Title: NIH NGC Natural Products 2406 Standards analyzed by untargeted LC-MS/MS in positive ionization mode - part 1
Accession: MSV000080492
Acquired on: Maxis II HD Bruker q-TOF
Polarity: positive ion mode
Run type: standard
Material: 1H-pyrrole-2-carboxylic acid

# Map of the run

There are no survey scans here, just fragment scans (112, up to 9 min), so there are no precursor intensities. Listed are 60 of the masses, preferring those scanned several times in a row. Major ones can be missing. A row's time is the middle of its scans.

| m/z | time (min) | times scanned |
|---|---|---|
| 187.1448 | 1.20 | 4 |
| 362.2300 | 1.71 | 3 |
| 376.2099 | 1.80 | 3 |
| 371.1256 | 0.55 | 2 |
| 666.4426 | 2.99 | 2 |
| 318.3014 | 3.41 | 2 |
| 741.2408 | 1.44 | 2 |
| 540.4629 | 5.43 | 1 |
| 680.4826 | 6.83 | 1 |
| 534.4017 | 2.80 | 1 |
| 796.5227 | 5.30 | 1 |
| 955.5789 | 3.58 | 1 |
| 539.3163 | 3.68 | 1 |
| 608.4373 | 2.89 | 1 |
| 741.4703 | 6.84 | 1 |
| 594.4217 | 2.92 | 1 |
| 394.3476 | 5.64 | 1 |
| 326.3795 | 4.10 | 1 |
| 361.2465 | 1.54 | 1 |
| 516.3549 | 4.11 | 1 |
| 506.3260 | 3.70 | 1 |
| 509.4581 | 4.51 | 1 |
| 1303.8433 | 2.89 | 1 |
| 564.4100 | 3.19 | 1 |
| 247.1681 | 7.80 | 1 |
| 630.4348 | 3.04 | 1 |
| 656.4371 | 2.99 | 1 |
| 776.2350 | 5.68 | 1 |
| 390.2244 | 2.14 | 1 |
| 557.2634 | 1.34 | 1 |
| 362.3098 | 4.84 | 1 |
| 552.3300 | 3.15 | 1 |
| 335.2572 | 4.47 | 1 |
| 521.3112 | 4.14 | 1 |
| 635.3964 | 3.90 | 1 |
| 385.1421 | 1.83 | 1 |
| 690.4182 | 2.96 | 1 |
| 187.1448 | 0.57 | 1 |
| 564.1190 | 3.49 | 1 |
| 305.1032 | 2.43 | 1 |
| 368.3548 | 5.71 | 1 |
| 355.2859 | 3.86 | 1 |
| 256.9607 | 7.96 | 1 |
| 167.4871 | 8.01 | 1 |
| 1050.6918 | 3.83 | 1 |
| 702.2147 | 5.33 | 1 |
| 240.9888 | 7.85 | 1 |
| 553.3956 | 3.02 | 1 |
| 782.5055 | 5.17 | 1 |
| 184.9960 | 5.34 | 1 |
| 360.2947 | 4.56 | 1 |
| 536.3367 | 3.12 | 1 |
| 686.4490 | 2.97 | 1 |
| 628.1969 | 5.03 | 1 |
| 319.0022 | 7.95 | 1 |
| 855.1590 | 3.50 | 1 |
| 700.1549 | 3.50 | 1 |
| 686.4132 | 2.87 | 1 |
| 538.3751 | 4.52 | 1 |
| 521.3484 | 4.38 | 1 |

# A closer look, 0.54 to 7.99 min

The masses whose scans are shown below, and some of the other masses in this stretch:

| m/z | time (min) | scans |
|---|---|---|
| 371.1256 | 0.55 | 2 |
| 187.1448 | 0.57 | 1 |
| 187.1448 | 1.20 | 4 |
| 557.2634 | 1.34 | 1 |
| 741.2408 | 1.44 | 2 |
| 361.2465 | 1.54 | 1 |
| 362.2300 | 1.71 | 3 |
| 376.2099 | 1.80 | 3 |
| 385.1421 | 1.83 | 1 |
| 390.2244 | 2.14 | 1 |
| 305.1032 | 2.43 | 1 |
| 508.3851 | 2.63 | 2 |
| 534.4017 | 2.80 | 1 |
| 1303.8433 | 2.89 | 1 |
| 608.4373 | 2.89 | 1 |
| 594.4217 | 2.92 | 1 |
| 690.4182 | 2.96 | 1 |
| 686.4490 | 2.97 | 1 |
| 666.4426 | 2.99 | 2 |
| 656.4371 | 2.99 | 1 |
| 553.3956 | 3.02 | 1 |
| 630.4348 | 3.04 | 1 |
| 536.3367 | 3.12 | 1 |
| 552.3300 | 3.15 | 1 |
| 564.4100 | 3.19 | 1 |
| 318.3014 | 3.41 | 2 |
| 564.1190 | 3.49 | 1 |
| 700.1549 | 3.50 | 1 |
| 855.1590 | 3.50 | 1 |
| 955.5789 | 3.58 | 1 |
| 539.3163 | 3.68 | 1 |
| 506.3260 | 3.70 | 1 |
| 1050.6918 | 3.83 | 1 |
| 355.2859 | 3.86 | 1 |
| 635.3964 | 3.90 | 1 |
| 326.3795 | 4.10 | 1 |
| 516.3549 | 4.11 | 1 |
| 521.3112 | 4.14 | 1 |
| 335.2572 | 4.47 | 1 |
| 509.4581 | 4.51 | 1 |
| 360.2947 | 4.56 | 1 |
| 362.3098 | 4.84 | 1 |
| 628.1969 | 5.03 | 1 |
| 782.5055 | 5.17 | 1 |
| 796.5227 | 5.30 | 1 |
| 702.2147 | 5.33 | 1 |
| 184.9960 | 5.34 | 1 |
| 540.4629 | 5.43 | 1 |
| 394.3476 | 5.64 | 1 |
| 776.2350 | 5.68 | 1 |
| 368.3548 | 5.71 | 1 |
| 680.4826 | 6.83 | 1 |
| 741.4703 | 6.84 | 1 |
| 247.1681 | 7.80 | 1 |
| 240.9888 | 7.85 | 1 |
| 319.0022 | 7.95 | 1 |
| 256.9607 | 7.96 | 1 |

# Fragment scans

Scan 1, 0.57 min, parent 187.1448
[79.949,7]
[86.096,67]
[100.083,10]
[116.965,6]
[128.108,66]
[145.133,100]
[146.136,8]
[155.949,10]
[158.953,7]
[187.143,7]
N-(5-acetamidopentyl)acetamide, CC(=O)NCCCCCNC(C)=O or a close isomer (C9H18N2O2, [M+H]+). Likely class: Carboxylic acids and derivatives.
Assigned peaks:
  86.096 C5H12N+ (C4H7NO2 lost)
  128.108 C7H14NO+ (C2H5NO lost)
  145.133 C7H17N2O+ (C2H2O lost)
  187.143 C9H19N2O2+ precursor
Candidates for C9H18N2O2 [M+H]+, with the chance of each:
  N-(5-acetamidopentyl)acetamide, CC(=O)NCCCCCNC(C)=O (49%)
  something else (51%)

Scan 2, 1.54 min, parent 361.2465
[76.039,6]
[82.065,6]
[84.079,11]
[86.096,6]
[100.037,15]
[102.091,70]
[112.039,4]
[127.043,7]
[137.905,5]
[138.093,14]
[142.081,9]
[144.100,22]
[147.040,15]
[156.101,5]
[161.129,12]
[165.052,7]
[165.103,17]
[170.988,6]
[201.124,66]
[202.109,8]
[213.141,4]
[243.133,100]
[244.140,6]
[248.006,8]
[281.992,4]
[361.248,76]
[M+H]+ of C16H32N4O5, probably CC(=O)N(O)CCCCCNC(=O)CCC(=O)N(O)CCCCCN. Likely class: Fatty Acyls.
Assigned peaks:
  76.039 C2H6NO2+
  82.065 C5H8N+
  84.079 C5H10N+
  86.096 C5H12N+ (piece *CCCCCN)
  102.091 C5H12NO+
  112.039 C5H6NO2+
  138.093 C8H12NO+
  147.040 C4H7N2O4+
  156.101 C8H14NO2+
  161.129 C7H17N2O2+
  165.052 C4H9N2O5+ (C12H24N2 lost)
  165.103 C9H13N2O+
  201.124 C9H17N2O3+ (C7H16N2O2 lost)
  202.109 C9H16NO4+ (C7H17N3O lost)
  243.133 C11H19N2O4+ (piece *C(=O)CCC(=O)NCCCCCN(O)C(C)=O)
  361.248 C16H33N4O5+ precursor
Candidates for C16H32N4O5 [M+H]+, with the chance of each:
  CC(=O)N(O)CCCCCNC(=O)CCC(=O)N(O)CCCCCN (72%)
  something else (28%)

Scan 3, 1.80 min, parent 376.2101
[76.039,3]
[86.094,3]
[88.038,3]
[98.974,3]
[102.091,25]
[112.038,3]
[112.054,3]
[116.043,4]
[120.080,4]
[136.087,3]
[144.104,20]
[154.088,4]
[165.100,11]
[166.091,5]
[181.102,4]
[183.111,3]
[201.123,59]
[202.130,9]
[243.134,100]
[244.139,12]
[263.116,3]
Likely formula C16H29N3O7 ([M+H]+, ion C16H30N3O7+).
Assigned peaks:
  102.091 C5H12NO+
  120.080 C8H10N+
  154.088 C8H12NO2+
  201.123 C9H17N2O3+ (C7H13NO4 lost)
  243.134 C11H19N2O4+ (C5H11NO3 lost)
Candidates for C16H29N3O7 [M+H]+, with the chance of each:
  CC(=O)N(O)CCCCCNC(=O)CCC(=O)N(O)CCCCC(=O)O (in silico) (22%)
  something else (78%)

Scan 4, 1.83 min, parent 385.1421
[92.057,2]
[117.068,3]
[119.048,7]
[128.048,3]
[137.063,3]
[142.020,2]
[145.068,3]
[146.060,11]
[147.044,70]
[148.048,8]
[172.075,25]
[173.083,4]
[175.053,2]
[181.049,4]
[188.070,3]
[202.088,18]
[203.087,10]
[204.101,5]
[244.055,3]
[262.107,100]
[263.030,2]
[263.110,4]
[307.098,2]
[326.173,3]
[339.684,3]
Best ion formula, uncertain: C20H21N2O6+.
Assigned peaks:
  119.048 C8H7O+
  146.060 C9H8NO+
  147.044 C9H7O2+
  172.075 C11H10NO+
  202.088 C12H12NO2+ (C8H9NO4 lost)
  203.087 C16H11+ (C4H10N2O6 lost)
  204.101 C12H14NO2+ (C8H7NO4 lost)
  262.107 C14H16NO4+ (C6H5NO2 lost)

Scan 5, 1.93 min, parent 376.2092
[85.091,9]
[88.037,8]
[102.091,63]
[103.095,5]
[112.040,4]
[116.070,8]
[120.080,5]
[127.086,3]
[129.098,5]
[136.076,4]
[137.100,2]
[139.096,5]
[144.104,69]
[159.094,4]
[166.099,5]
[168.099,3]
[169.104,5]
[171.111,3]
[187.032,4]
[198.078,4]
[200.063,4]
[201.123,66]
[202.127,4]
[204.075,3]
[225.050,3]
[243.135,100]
Likely formula C16H29N3O7 ([M+H]+, ion C16H30N3O7+).
Assigned peaks:
  102.091 C5H12NO+
  116.070 C5H10NO2+
  120.080 C8H10N+
  136.076 C8H10NO+
  144.104 C7H14NO2+
  198.078 C9H12NO4+ (C7H18N2O3 lost)
  201.123 C9H17N2O3+ (C7H13NO4 lost)
  243.135 C11H19N2O4+ (C5H11NO3 lost)
Candidates for C16H29N3O7 [M+H]+, with the chance of each:
  CC(=O)N(O)CCCCCNC(=O)CCC(=O)N(O)CCCCC(=O)O (in silico) (22%)
  something else (78%)

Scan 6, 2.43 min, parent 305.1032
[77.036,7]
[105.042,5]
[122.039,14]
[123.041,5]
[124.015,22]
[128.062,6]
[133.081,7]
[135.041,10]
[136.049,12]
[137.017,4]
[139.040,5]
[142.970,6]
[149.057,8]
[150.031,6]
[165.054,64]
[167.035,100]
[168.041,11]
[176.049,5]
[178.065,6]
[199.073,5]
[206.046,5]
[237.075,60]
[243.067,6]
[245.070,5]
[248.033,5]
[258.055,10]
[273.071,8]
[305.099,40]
Likely formula C16H16O6 ([M+H]+, ion C16H17O6+). Likely class: Benzofurans.
Assigned peaks:
  139.040 C7H7O3+ (C9H10O3 lost)
  165.054 C9H9O3+ (C7H8O3 lost)
  167.035 C8H7O4+ (C8H10O2 lost)
  199.073 C13H11O2+ (C3H6O4 lost)
  237.075 C12H13O5+ (C4H4O lost)
  243.067 C14H11O4+ (C2H6O2 lost)
  305.099 C16H17O6+ precursor
Candidates for C16H16O6 [M+H]+, with the chance of each:
  6-O-desmethyldechlorogriseofulvin, COC1=CC(=O)CC(C)C12Oc1cc(O)cc(OC)c1C2=O (8%)
  COC1=CC(=O)CC(C)C12Oc1cc(OC)cc(O)c1C2=O (3%)
  something else (89%)

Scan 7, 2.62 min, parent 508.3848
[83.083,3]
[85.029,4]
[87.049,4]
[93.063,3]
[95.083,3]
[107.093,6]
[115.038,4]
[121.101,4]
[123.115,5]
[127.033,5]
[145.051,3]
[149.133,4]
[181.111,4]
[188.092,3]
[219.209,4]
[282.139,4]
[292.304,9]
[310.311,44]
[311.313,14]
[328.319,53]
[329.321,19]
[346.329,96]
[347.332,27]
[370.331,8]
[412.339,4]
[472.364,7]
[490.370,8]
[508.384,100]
A weak lead: HexSPB 20:0;O3, C26H53NO8, [M+H]+.
Assigned peaks:
  85.029 C4H5O2+
  123.115 C9H15+
  149.133 C11H17+
  310.311 C20H40NO+ (C6H14O7 lost)
  328.319 C20H42NO2+ (C6H12O6 lost)
  346.329 C20H44NO3+ (C6H10O5 lost)
  370.331 C22H44NO3+ (C4H10O5 lost)
  412.339 C24H46NO4+
  472.364 C26H50NO6+ (2 H2O lost)
  490.370 C26H52NO7+ (H2O lost)
  508.384 C26H54NO8+ precursor

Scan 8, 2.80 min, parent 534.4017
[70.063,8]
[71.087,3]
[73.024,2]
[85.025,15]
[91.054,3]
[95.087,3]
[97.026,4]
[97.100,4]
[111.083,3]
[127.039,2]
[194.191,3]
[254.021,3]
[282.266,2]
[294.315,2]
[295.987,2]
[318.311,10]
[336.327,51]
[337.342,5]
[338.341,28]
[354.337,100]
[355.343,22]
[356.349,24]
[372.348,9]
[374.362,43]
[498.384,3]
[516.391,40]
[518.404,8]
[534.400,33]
Likely formula C28H55NO8 ([M+H]+, ion C28H56NO8+).
Assigned peaks:
  70.063 C4H8N+
  97.100 C7H13+
  336.327 C22H42NO+ (C6H14O7 lost)
  338.341 C22H44NO+ (C6H12O7 lost)
  354.337 C22H44NO2+ (C6H12O6 lost)
  356.349 C22H46NO2+ (C6H10O6 lost)
  372.348 C22H46NO3+ (C6H10O5 lost)
  374.362 C22H48NO3+ (C6H8O5 lost)
  516.391 C28H54NO7+ (H2O lost)
  534.400 C28H56NO8+ precursor

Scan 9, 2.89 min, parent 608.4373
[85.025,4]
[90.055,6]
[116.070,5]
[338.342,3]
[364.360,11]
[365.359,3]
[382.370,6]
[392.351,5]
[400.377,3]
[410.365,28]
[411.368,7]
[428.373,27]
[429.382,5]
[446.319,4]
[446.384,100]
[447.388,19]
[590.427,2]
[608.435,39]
Likely formula C31H61NO10 ([M+H]+, ion C31H62NO10+). Likely class: Fatty Acyls.
Assigned peaks:
  90.055 C3H8NO2+
  116.070 C5H10NO2+
  364.360 C24H46NO+
  382.370 C24H48NO2+
  410.365 C25H48NO3+ (C6H14O7 lost)
  428.373 C25H50NO4+ (C6H12O6 lost)
  446.384 C25H52NO5+ (C6H10O5 lost)
  608.435 C31H62NO10+ precursor

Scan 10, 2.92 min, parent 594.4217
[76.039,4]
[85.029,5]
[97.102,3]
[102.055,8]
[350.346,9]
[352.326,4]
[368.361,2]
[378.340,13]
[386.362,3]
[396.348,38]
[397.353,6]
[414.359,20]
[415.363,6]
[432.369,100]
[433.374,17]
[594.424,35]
Tentatively CC(O)C(CCCCCCCCCCCCCCCCC(O)C(C)NCC(=O)O)OC1OC(CO)C(O)C(O)C1O or a related isomer (C30H59NO10, [M+H]+). Likely class: Fatty Acyls.
Assigned peaks:
  85.029 C4H5O2+
  102.055 C4H8NO2+
  350.346 C23H44NO+
  396.348 C24H46NO3+ (C6H14O7 lost)
  414.359 C24H48NO4+ (C6H12O6 lost)
  432.369 C24H50NO5+ (C6H10O5 lost)
  594.424 C30H60NO10+ precursor
Candidates for C30H59NO10 [M+H]+, with the chance of each:
  CC(O)C(CCCCCCCCCCCCCCCCC(O)C(C)NCC(=O)O)OC1OC(CO)C(O)C(O)C1O (15%)
  something else (85%)

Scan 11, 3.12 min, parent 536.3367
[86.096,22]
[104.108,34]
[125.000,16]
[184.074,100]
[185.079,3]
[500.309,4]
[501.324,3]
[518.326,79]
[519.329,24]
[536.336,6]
Likely formula C26H50NO8P ([M+H]+, ion C26H51NO8P+). Likely class: Glycerophospholipids.
Assigned peaks:
  86.096 C5H12N+
  104.108 C5H14NO+
  125.000 C2H6O4P+
  500.309 C26H47NO6P+ (2 H2O lost)
  518.326 C26H49NO7P+ (H2O lost)
  536.336 C26H51NO8P+ precursor

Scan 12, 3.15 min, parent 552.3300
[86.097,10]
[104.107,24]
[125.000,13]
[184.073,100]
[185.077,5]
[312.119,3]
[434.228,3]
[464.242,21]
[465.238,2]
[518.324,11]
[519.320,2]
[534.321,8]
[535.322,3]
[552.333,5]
A weak lead: LPC 18:2;O2, C26H50NO9P, [M+H]+.
Assigned peaks:
  86.097 C5H12N+
  104.107 C5H14NO+
  125.000 C2H6O4P+
  184.073 C5H15NO4P+
  464.242 C21H39NO8P+ (C5H12O lost)
  534.321 C26H49NO8P+ (H2O lost)
  552.333 C26H51NO9P+ precursor

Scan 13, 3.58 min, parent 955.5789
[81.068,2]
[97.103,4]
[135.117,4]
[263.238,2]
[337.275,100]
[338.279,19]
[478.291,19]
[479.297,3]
Best ion formula, uncertain: C46H89N2O14P2+. Likely class: Glycerophospholipids.

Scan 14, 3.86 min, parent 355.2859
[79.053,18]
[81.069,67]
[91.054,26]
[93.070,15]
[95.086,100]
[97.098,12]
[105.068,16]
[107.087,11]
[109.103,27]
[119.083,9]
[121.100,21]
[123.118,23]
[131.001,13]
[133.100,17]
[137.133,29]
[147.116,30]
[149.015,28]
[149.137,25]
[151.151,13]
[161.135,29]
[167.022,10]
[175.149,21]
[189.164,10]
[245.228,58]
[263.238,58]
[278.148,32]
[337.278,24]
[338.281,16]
Likely formula C21H38O4 ([M+H]+, ion C21H39O4+).
Assigned peaks:
  79.053 C6H7+
  81.069 C6H9+
  91.054 C7H7+
  93.070 C7H9+
  95.086 C7H11+
  105.068 C8H9+
  107.087 C8H11+
  109.103 C8H13+
  121.100 C9H13+
  123.118 C9H15+
  133.100 C10H13+
  137.133 C10H17+
  147.116 C11H15+
  175.149 C13H19+
  189.164 C14H21+
  245.228 C18H29+
  263.238 C18H31O+ (C3H8O3 lost)

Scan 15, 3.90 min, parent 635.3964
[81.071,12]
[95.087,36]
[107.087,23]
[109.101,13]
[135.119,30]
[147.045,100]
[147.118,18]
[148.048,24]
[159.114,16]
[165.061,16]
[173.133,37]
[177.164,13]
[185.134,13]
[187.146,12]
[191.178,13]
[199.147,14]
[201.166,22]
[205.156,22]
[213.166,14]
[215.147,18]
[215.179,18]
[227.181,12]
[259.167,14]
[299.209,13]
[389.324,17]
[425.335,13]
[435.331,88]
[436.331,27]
Best ion formula, uncertain: C39H55O7+.
Assigned peaks:
  81.071 C6H9+
  95.087 C7H11+
  107.087 C8H11+
  109.101 C8H13+
  147.045 C9H7O2+
  147.118 C11H15+
  173.133 C13H17+
  177.164 C13H21+
  185.134 C14H17+
  187.146 C14H19+
  191.178 C14H23+
  199.147 C15H19+
  201.166 C15H21+
  213.166 C16H21+
  215.179 C16H23+
  227.181 C17H23+
  259.167 C17H23O2+
  435.331 C23H47O7+
Candidates for C39H54O7 [M+H]+, with the chance of each:
  3-O-trans-p-coumaroyltormentic acid, CC1CCC2(C(=O)O)CCC3(C)C(=CCC4C5(C)CC(O)C(OC(=O)C=Cc6ccc(O)cc6)C(C)(C)C5CCC43C)C2C1(C)O (15%)
  3-trans-p-Coumaroylrotundic acid, CC1CCC2(C(=O)O)CCC3(C)C(=CCC4C5(C)CCC(OC(=O)C=Cc6ccc(O)cc6)C(C)(CO)C5CCC43C)C2C1(C)O (9%)
  something else (76%)

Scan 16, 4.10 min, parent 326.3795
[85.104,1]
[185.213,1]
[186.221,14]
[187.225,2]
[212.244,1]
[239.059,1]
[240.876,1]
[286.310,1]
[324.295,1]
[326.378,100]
Tentatively Didecyl-dimethylammonium, CCCCCCCCCC[N+](C)(C)CCCCCCCCCC or a related isomer (C22H48N, [M]+). This scan alone may not settle the call.
Assigned peaks:
  186.221 C12H28N+ (C10H20 lost)
  326.378 C22H48N+ precursor

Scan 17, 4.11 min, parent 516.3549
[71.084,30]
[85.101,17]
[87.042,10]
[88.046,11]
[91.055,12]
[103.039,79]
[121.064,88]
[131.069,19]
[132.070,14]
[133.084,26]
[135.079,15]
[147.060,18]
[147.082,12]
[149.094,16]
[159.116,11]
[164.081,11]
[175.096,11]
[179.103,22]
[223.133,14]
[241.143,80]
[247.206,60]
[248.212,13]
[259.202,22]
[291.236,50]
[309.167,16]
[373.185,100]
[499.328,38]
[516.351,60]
[M+NH4]+ of C27H46O8; best candidate, uncertain: CCCCCCCCCc1ccc(OCCOCCOCCOCCOCCOCC(=O)O)cc1.
Assigned peaks:
  71.084 C5H11+
  85.101 C6H13+
  87.042 C4H7O2+
  91.055 C7H7+
  103.039 C4H7O3+
  121.064 C8H9O+
  131.069 C6H11O3+
  135.079 C9H11O+
  147.082 C10H11O+
  149.094 C10H13O+
  159.116 C12H15+
  175.096 C8H15O4+
  223.133 C13H19O3+
  241.143 C13H21O4+
  247.206 C17H27O+
  373.185 C18H29O8+ (C9H21N lost)
  499.328 C27H47O8+ (NH3 lost)
  516.351 C27H50NO8+ precursor
Candidates for C27H46O8 [M+NH4]+, with the chance of each:
  CCCCCCCCCc1ccc(OCCOCCOCCOCCOCCOCC(=O)O)cc1 (59%)
  CCC(C)CCC(CC)c1ccc(OCCOCCOCCOCCOCCOCC(=O)O)cc1 (4%)
  something else (37%)

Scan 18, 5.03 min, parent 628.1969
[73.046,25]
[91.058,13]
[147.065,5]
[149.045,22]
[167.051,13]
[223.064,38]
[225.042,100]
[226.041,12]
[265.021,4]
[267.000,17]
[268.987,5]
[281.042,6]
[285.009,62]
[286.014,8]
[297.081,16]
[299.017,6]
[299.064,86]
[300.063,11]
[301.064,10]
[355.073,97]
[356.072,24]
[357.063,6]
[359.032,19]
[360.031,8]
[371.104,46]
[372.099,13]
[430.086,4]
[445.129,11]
Likely siloxane background ion.

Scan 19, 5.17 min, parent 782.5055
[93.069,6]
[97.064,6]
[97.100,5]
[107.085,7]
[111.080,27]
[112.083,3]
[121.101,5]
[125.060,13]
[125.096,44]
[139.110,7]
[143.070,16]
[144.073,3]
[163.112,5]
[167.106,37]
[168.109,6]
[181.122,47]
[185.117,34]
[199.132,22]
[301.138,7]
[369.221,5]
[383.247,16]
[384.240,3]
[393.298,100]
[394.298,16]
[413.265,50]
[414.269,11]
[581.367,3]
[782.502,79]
[M+NH4]+ of C42H68O12; probably Dinactin, CCC1CC2CCC(O2)C(C)C(=O)OC(CC)CC2CCC(O2)C(C)C(=O)OC(C)CC2CCC(O2)C(C)C(=O)OC(C)CC2CCC(O2)C(C)C(=O)O1 or a near isomer. Likely class: Macrolides and analogues.
Assigned peaks:
  93.069 C7H9+
  97.064 C6H9O+
  97.100 C7H13+
  107.085 C8H11+
  111.080 C7H11O+
  121.101 C9H13+
  125.060 C7H9O2+
  125.096 C8H13O+
  139.110 C9H15O+
  143.070 C7H11O3+
  163.112 C11H15O+
  167.106 C10H15O2+
  181.122 C11H17O2+
  185.117 C10H17O3+
  199.132 C11H19O3+
  369.221 C27H29O+
  393.298 C24H41O4+
  413.265 C26H37O4+
  782.502 C42H72NO12+ precursor
Candidates for C42H68O12 [M+NH4]+, with the chance of each:
  Dinactin, CCC1CC2CCC(O2)C(C)C(=O)OC(CC)CC2CCC(O2)C(C)C(=O)OC(C)CC2CCC(O2)C(C)C(=O)OC(C)CC2CCC(O2)C(C)C(=O)O1 (80%)
  something else (20%)

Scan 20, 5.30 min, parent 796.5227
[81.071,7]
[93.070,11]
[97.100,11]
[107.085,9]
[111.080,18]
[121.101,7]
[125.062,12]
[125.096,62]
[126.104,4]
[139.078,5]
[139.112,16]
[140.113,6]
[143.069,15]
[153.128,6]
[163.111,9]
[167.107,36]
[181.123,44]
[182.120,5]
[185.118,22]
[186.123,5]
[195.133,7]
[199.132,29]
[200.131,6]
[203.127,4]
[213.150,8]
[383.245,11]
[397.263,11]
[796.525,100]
[M+NH4]+ of C43H70O12, probably Trinactin, CCC1CC2CCC(O2)C(C)C(=O)OC(CC)CC2CCC(O2)C(C)C(=O)OC(CC)CC2CCC(O2)C(C)C(=O)OC(C)CC2CCC(O2)C(C)C(=O)O1. Likely class: Macrolides and analogues.
Assigned peaks:
  81.071 C6H9+
  93.070 C7H9+
  97.100 C7H13+
  107.085 C8H11+
  111.080 C7H11O+
  121.101 C9H13+
  125.062 C7H9O2+
  125.096 C8H13O+
  139.112 C9H15O+
  143.069 C7H11O3+
  153.128 C10H17O+
  163.111 C11H15O+
  167.107 C10H15O2+
  181.123 C11H17O2+
  185.118 C10H17O3+
  199.132 C11H19O3+
  203.127 C10H19O4+
  213.150 C12H21O3+
  383.245 C21H35O6+
  796.525 C43H74NO12+ precursor
Candidates for C43H70O12 [M+NH4]+, with the chance of each:
  Trinactin, CCC1CC2CCC(O2)C(C)C(=O)OC(CC)CC2CCC(O2)C(C)C(=O)OC(CC)CC2CCC(O2)C(C)C(=O)OC(C)CC2CCC(O2)C(C)C(=O)O1 (77%)
  CCC1CC2CCC(O2)C(C)C(=O)OC(C)CC2CCC(O2)C(C)C(=O)OC(C(C)C)CC2CCC(O2)C(C)C(=O)OC(C)CC2CCC(O2)C(C)C(=O)O1 (12%)
  something else (11%)

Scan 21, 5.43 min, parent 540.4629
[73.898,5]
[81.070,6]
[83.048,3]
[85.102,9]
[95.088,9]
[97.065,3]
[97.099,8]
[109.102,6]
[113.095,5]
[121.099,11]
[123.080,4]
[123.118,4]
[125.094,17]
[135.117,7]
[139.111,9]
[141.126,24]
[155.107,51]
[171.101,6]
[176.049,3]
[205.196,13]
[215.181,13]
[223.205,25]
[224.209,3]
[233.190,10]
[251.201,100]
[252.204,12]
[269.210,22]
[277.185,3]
Best ion formula, uncertain: C32H62NO5+.
Assigned peaks:
  81.070 C6H9+
  85.102 C6H13+
  109.102 C8H13+
  113.095 C7H13O+
  123.080 C8H11O+
  135.117 C10H15+
  139.111 C9H15O+
  141.126 C9H17O+
  155.107 C9H15O2+
  171.101 C9H15O3+
  205.196 C15H25+
  215.181 C16H23+
  223.205 C15H27O+
  233.190 C16H25O+
  251.201 C16H27O2+
  269.210 C16H29O3+

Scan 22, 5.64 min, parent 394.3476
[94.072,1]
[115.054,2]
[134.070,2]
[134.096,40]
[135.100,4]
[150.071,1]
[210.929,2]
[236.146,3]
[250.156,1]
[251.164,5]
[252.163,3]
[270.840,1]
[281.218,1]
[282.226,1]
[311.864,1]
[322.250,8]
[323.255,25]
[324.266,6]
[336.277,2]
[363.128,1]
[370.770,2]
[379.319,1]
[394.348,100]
Likely formula C28H43N ([M+H]+, ion C28H44N+). Likely class: Benzene and substituted derivatives. This scan alone may not settle the call.
Assigned peaks:
  134.096 C9H12N+
  322.250 C23H32N+ (C5H12 lost)
  324.266 C23H34N+ (C5H10 lost)
  394.348 C28H44N+ precursor

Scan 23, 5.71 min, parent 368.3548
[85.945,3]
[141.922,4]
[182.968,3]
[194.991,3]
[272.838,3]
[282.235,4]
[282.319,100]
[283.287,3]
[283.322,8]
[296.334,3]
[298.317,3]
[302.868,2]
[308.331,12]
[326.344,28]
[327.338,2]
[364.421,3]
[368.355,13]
Likely formula C23H45NO2 ([M+H]+, ion C23H46NO2+).
Assigned peaks:
  282.319 C19H40N+ (C4H6O2 lost)
  308.331 C21H42N+ (C2H4O2 lost)
  326.344 C21H44NO+ (C2H2O lost)
  368.355 C23H46NO2+ precursor

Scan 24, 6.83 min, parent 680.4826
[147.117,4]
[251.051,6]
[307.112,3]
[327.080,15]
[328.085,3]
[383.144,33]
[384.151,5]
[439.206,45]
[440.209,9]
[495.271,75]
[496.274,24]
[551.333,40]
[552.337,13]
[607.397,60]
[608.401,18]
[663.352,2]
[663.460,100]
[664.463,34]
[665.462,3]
[M+NH4]+ of C42H63O4P, probably Tris(2,4-di-tert-butylphenyl)phosphate, CC(C)(C)c1ccc(OP(=O)(Oc2ccc(C(C)(C)C)cc2C(C)(C)C)Oc2ccc(C(C)(C)C)cc2C(C)(C)C)c(C(C)(C)C)c1. Likely class: Organic phosphoric acids and derivatives.
Assigned peaks:
  147.117 C11H15+
  383.144 C22H24O4P+
  439.206 C26H32O4P+
  495.271 C30H40O4P+ (C12H27N lost)
  551.333 C34H48O4P+ (C8H19N lost)
  607.397 C38H56O4P+ (C4H11N lost)
  663.460 C42H64O4P+ (NH3 lost)
Candidates for C42H63O4P [M+NH4]+, with the chance of each:
  Tris(2,4-di-tert-butylphenyl)phosphate, CC(C)(C)c1ccc(OP(=O)(Oc2ccc(C(C)(C)C)cc2C(C)(C)C)Oc2ccc(C(C)(C)C)cc2C(C)(C)C)c(C(C)(C)C)c1 (85%)
  something else (15%)

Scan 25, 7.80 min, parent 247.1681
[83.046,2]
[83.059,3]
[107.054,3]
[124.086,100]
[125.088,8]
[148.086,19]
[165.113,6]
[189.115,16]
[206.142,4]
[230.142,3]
Best ion formula, uncertain: C12H19N6+.
Assigned peaks:
  124.086 C6H10N3+ (C6H9N3 lost)
  148.086 C8H10N3+ (C4H9N3 lost)
  165.113 C8H13N4+ (C4H6N2 lost)
  189.115 C10H13N4+ (C2H6N2 lost)
  206.142 C10H16N5+ (C2H3N lost)

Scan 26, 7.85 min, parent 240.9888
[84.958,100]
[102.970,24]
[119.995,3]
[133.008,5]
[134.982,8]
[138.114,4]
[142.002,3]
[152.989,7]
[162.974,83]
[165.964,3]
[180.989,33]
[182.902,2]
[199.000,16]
Likely inorganic or metal-containing ion.

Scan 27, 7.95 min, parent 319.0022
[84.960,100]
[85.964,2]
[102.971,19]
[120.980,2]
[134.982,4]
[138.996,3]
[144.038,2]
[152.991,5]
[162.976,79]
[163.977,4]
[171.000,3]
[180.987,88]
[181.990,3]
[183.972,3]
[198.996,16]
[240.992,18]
Likely inorganic or metal-containing ion.

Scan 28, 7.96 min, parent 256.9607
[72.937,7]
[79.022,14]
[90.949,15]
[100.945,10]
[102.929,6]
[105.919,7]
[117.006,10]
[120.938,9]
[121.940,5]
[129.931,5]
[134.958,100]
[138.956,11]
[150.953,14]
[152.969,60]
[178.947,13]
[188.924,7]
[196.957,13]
Likely inorganic or metal-containing ion. This scan alone may not settle the call.

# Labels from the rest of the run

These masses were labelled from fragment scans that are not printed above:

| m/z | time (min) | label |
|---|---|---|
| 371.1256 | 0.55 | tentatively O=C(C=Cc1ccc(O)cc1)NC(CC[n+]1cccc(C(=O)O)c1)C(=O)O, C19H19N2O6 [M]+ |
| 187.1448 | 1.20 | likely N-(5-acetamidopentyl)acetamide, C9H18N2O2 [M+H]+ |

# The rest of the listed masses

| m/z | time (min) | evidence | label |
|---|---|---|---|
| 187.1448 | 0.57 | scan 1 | N-(5-acetamidopentyl)acetamide or an isomer, C9H18N2O2 [M+H]+ |
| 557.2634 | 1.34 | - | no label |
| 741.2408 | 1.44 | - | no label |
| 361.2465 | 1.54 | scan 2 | likely CC(=O)N(O)CCCCCNC(=O)CCC(=O)N(O)CCCCCN, C16H32N4O5 [M+H]+ |
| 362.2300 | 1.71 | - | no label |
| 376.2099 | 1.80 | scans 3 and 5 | probably C16H29N3O7 [M+H]+ |
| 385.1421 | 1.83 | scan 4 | tentatively C20H21N2O6+ |
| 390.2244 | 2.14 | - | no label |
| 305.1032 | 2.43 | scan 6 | probably C16H16O6 [M+H]+ |
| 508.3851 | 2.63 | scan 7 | tentatively HexSPB 20:0;O3, C26H53NO8 [M+H]+ |
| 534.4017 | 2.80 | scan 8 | probably C28H55NO8 [M+H]+ |
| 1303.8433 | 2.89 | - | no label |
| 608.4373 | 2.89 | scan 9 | probably C31H61NO10 [M+H]+ |
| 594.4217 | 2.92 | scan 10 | tentatively CC(O)C(CCCCCCCCCCCCCCCCC(O)C(C)NCC(=O)O)OC1OC(CO)C(O)C(O)C1O or an isomer, C30H59NO10 [M+H]+ |
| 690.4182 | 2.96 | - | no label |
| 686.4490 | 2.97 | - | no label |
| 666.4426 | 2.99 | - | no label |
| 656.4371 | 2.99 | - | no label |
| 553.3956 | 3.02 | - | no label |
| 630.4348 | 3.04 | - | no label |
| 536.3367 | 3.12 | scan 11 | probably C26H50NO8P [M+H]+ |
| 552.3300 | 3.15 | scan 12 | tentatively LPC 18:2;O2, C26H50NO9P [M+H]+ |
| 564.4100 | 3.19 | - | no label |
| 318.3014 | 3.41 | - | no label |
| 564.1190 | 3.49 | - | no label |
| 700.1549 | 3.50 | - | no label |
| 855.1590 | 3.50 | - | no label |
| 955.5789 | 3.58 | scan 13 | tentatively C46H89N2O14P2+ |
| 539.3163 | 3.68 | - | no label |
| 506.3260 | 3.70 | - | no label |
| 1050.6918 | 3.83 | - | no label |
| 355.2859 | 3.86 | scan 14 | probably C21H38O4 [M+H]+ |
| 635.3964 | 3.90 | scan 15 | tentatively C39H55O7+ |
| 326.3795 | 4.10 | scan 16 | tentatively Didecyl-dimethylammonium or an isomer, C22H48N [M]+, usually a lab contaminant |
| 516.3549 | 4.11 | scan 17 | tentatively CCCCCCCCCc1ccc(OCCOCCOCCOCCOCCOCC(=O)O)cc1, C27H46O8 [M+NH4]+, usually a lab contaminant |
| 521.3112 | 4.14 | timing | probably [M+Na]+ of the molecule that gives 516.3549 (tentatively CCCCCCCCCc1ccc(OCCOCCOCCOCCOCCOCC(=O)O)cc1), usually a lab contaminant |
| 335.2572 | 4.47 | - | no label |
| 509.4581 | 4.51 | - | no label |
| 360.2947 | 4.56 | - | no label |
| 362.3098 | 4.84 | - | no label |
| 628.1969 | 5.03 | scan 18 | probably a siloxane background ion |
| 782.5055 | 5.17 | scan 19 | likely Dinactin or an isomer, C42H68O12 [M+NH4]+, usually a lab contaminant |
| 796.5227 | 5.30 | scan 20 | likely Trinactin, C43H70O12 [M+NH4]+ |
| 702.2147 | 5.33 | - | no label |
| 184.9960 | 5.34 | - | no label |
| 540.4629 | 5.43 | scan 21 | tentatively C32H62NO5+ |
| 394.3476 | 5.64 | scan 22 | probably C28H43N [M+H]+ |
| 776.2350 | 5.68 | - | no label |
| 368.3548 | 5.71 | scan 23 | probably C23H45NO2 [M+H]+ |
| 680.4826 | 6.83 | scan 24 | likely Tris(2,4-di-tert-butylphenyl)phosphate, C42H63O4P [M+NH4]+, usually a lab contaminant |
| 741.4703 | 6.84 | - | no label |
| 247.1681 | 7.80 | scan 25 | tentatively C12H19N6+ |
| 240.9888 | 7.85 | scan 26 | probably an inorganic or metal-containing ion |
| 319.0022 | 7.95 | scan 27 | probably an inorganic or metal-containing ion |
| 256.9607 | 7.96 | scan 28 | probably an inorganic or metal-containing ion |

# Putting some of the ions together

- At 4.11 min, 2 masses probably come from one molecule, tentatively CCCCCCCCCc1ccc(OCCOCCOCCOCCOCCOCC(=O)O)cc1 (C27H46O8), usually a lab contaminant: 516.3549 [M+NH4]+ and 521.3112 [M+Na]+.